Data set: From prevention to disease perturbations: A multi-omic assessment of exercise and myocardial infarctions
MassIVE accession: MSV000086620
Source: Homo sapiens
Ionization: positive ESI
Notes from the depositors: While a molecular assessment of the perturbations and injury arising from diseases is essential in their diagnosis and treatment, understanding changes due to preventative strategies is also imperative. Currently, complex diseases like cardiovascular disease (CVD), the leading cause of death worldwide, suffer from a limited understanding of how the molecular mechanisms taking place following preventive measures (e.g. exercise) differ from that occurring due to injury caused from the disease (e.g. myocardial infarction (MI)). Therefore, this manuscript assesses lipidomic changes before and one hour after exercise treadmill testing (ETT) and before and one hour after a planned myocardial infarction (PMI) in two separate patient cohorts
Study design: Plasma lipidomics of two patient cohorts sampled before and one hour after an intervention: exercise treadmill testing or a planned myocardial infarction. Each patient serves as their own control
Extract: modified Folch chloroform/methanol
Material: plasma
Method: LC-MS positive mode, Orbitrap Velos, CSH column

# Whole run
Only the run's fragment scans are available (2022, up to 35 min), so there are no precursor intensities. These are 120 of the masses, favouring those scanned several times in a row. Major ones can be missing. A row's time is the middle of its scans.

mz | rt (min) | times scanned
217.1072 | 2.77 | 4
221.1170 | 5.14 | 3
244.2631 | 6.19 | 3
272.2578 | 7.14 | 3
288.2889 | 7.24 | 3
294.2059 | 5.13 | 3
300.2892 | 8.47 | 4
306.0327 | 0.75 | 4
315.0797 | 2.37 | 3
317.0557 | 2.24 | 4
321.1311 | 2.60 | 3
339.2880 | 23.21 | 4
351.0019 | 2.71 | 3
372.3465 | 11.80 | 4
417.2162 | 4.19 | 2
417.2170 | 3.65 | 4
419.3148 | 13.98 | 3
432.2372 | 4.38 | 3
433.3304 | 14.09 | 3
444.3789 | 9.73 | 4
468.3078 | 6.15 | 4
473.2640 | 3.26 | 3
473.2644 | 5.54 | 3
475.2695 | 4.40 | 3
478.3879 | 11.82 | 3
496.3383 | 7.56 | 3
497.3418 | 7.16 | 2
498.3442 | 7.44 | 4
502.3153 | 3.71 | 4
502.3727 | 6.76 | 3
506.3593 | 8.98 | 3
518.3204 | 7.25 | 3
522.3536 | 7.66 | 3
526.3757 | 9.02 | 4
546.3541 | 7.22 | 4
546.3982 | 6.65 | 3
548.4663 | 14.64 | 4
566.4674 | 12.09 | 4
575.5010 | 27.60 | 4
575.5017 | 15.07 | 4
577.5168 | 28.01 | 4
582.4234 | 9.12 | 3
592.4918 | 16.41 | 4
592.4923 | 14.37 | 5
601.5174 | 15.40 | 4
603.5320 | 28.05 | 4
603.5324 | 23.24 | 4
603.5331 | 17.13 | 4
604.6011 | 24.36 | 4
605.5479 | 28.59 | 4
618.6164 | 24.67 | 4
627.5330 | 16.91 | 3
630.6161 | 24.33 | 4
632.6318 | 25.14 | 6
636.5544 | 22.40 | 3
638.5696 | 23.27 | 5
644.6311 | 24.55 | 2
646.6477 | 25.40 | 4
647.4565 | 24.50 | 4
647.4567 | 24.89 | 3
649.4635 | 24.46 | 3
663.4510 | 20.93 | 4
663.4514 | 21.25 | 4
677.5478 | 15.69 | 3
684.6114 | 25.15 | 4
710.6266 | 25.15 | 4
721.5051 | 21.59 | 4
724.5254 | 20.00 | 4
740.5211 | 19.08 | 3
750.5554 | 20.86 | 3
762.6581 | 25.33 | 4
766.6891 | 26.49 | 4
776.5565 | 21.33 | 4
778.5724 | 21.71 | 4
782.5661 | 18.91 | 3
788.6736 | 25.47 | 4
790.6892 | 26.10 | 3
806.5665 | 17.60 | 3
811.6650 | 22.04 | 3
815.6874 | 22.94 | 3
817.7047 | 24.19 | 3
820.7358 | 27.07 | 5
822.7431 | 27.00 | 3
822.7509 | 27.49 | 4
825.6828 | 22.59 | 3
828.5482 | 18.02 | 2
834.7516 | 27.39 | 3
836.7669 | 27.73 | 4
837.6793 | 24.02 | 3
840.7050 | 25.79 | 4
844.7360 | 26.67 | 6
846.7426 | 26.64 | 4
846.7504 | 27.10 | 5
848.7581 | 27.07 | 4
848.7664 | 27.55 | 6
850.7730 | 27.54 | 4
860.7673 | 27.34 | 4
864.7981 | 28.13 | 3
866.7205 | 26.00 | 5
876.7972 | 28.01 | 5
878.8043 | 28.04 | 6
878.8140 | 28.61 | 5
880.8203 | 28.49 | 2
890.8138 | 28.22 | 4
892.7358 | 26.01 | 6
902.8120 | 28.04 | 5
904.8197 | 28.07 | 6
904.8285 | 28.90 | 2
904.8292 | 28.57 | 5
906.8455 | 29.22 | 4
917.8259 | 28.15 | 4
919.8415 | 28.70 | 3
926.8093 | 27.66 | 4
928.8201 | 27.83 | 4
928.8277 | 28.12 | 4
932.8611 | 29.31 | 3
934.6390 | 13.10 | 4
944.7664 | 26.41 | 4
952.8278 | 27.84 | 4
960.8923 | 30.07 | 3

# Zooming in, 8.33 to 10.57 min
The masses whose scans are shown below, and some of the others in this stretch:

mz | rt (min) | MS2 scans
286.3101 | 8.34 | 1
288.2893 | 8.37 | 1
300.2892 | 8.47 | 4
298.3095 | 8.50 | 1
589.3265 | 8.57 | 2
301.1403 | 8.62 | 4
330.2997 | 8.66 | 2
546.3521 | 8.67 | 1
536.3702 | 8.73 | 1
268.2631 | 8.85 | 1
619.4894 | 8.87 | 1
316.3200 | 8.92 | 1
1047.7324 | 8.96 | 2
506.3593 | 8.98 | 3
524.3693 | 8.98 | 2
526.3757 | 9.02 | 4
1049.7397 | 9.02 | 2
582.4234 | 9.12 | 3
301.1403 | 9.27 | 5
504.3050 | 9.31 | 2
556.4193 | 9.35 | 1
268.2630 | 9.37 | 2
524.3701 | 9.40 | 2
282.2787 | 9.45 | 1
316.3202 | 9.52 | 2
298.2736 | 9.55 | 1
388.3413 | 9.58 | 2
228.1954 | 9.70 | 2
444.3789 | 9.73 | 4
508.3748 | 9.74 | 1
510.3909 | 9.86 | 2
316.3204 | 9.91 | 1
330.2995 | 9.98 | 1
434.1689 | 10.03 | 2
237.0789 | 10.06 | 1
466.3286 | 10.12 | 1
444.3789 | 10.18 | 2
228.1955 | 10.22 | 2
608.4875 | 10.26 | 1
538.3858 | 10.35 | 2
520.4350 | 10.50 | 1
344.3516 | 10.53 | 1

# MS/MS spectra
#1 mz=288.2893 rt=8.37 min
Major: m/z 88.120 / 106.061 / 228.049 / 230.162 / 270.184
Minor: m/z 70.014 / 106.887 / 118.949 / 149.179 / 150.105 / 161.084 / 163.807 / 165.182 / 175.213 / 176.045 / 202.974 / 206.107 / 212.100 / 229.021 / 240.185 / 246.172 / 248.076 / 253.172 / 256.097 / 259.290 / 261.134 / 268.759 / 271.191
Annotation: Best ion formula, uncertain: C17H38NO2+. Much of the strong signal is not assigned to this ion.

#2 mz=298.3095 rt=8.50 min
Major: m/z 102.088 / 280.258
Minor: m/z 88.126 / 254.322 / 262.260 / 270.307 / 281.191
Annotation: Best ion formula, uncertain: C19H40NO+.

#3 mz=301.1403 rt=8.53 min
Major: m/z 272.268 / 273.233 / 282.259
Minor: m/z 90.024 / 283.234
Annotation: Best ion formula, uncertain: C16H22NaO4+. Much of the strong signal is not assigned to this ion.

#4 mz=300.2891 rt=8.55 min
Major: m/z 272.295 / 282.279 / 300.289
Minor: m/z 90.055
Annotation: C18H38NO2+; most likely C18H37NO2 as [M+H]+. No structure assigned.
Assigned peaks:
m/z 272.295 C17H38NO+ (CO lost)
m/z 282.279 C18H36NO+ (H2O lost)
m/z 300.289 precursor

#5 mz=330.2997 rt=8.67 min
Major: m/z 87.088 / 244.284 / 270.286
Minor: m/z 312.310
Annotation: Best ion formula, uncertain: C19H40NO3+. This scan alone may not settle the call. Much of the strong signal is not assigned to this ion.

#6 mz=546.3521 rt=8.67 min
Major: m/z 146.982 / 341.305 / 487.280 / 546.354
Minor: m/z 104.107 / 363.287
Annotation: Probably LPC 18:0, C26H54NO7P, as [M+Na]+.
Assigned peaks:
m/z 104.107 C5H14NO+
m/z 146.982 C2H5NaO4P+
m/z 341.305 C21H41O3+
m/z 487.280 C23H45NaO7P+ (C3H9N lost)
m/z 546.354 precursor

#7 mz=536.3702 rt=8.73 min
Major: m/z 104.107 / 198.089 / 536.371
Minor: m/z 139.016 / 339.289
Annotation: Probably LPC 19:1 or its isomer PC O-19:1, C27H54NO7P, as [M+H]+.
Assigned peaks:
m/z 104.107 C5H14NO+
m/z 198.089 C6H17NO4P+
m/z 339.289 C21H39O3+
m/z 536.371 precursor

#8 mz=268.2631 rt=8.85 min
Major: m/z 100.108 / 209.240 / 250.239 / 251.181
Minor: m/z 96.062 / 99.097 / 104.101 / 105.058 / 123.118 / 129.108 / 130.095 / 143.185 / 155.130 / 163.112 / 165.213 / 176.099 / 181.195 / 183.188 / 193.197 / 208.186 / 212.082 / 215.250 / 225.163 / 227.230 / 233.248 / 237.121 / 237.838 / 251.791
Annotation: Best ion formula, uncertain: C17H34NO+. This scan alone may not settle the call. Much of the strong signal is not assigned to this ion.

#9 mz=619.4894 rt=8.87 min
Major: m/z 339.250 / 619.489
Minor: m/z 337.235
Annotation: Best ion formula, uncertain: C36H68NaO6+.
Assigned peaks:
m/z 339.250 C18H36NaO4+
m/z 619.489 precursor

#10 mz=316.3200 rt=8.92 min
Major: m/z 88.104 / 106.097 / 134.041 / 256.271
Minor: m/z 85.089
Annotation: Best ion formula, uncertain: C19H42NO2+.

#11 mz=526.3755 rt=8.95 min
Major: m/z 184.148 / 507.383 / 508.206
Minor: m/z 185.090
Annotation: Ion formula C26H55NO7P+; adduct and structure open. The selected precursor is its M+2 isotope peak.

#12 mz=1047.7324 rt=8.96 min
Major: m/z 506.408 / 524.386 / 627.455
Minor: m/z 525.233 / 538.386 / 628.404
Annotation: Ion formula C52H109N2O14P2+; adduct and structure open. This scan alone may not settle the call. Much of the strong signal is not assigned to this ion.

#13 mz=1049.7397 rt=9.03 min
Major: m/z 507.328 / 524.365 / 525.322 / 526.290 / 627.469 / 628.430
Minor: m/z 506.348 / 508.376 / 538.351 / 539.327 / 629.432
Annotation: Best ion formula, uncertain: C52H109N2O14P2+. The selected precursor is its M+2 isotope peak.

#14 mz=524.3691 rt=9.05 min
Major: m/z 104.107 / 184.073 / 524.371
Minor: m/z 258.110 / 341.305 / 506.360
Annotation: lysophosphatidylcholine; LPC 18:0; C26H54NO7P; [M+H]+. The spectrum gives chain length, not branching or attachment site.
Assigned peaks:
m/z 104.107 C5H14NO+
m/z 184.073 C5H15NO4P+
m/z 506.360 C26H53NO6P+ (H2O lost)
m/z 524.371 precursor

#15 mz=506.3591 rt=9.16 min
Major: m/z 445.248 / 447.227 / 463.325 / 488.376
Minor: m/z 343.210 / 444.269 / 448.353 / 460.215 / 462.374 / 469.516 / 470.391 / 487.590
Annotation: Ion formula C26H53NO6P+; adduct and structure open. This scan alone may not settle the call. Much of the strong signal is not assigned to this ion.

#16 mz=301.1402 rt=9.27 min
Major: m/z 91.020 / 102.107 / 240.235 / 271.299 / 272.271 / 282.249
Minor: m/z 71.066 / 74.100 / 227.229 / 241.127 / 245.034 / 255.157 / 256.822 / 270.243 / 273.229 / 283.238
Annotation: Best ion formula, uncertain: C16H22NaO4+. This scan alone may not settle the call. Much of the strong signal is not assigned to this ion.

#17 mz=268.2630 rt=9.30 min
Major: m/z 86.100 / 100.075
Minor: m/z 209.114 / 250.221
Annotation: Best ion formula, uncertain: C17H34NO+.
Assigned peaks:
m/z 100.075 C5H10NO+

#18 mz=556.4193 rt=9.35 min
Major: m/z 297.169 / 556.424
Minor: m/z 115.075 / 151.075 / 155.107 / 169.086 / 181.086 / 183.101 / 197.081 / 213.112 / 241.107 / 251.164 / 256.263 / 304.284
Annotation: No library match. Formula candidates: C31H58NO7+, score 0.87. Assuming C31H58NO7+: assigned product ions: 304.284 C17H38NO3+, 297.169 C16H25O5+, 256.263 C16H34NO+, 241.107 C12H17O5+, 197.081 C10H13O4+, 183.101 C10H15O3+, 181.086 C10H13O3+, 169.086 C9H13O3+, 155.107 C9H15O2+, 115.075 C6H11O2+.

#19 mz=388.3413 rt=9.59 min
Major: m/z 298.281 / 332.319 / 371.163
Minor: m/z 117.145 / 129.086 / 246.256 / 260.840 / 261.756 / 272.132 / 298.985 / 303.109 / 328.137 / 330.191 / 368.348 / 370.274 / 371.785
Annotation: Best ion formula, uncertain: C22H46NO4+. This scan alone may not settle the call. Much of the strong signal is not assigned to this ion.

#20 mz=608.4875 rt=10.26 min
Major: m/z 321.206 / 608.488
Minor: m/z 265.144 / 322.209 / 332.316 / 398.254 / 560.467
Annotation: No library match. Formula candidates: C36H66NO6+, score 0.84. Assuming C36H66NO6+: assigned ions: 321.206 C19H29O4+, 265.144 C15H21O4+.

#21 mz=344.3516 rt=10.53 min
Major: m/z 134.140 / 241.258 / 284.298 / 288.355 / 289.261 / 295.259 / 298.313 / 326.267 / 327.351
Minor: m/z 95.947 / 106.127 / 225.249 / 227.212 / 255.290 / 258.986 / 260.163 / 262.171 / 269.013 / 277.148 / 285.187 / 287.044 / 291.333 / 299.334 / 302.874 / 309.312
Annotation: Best ion formula, uncertain: C21H46NO2+.

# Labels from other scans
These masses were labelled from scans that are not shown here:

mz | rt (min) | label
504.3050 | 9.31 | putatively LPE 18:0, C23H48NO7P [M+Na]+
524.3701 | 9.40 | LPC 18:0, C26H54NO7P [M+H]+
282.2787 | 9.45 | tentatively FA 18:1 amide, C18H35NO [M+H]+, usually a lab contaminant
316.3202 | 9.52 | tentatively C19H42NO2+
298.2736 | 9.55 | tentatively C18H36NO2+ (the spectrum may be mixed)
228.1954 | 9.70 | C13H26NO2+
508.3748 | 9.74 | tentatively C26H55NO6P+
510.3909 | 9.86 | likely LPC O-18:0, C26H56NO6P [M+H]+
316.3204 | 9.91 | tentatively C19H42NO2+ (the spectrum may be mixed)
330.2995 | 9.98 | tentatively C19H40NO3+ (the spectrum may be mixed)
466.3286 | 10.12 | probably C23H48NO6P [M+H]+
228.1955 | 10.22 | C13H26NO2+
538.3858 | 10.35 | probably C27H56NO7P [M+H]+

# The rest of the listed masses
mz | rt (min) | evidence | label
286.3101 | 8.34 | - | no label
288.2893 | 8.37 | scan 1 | tentatively C17H38NO2+ (the spectrum may be mixed)
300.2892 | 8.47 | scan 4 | probably C18H37NO2 [M+H]+
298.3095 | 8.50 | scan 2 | tentatively C19H40NO+
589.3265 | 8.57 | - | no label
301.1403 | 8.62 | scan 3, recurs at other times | tentatively C16H22NaO4+ (the spectrum may be mixed) (perhaps background, or a peak's tail)
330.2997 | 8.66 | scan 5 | tentatively C19H40NO3+ (the spectrum may be mixed)
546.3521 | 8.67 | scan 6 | likely LPC 18:0, C26H54NO7P [M+Na]+
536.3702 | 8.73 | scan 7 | likely LPC 19:1 or its isomer PC O-19:1, C27H54NO7P [M+H]+
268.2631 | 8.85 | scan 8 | tentatively C17H34NO+ (the spectrum may be mixed)
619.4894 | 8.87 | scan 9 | tentatively C36H68NaO6+
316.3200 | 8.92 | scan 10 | tentatively C19H42NO2+
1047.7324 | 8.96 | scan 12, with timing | probably [2M+H]+ of the molecule that gives 524.3693 (LPC 18:0)
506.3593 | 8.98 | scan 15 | probably C26H53NO6P+ (the spectrum may be mixed)
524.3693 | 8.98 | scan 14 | LPC 18:0, C26H54NO7P [M+H]+
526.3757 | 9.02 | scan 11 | perhaps an isotope peak of C26H55NO7P+
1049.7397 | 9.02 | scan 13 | perhaps an isotope peak of C52H109N2O14P2+
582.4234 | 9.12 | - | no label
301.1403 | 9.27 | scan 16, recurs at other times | tentatively C16H22NaO4+ (the spectrum may be mixed) (perhaps background, or a peak's tail)
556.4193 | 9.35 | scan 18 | no label
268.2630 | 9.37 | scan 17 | tentatively C17H34NO+
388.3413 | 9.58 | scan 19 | tentatively C22H46NO4+ (the spectrum may be mixed)
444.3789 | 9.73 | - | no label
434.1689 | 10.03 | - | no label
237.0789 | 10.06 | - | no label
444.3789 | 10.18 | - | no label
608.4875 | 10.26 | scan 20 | no label
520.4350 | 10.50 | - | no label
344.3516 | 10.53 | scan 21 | tentatively C21H46NO2+

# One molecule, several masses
- At 8.98 min, 2 masses probably come from one molecule, LPC 18:0 (C26H54NO7P): 524.3693 [M+H]+ and 1047.7324 [2M+H]+.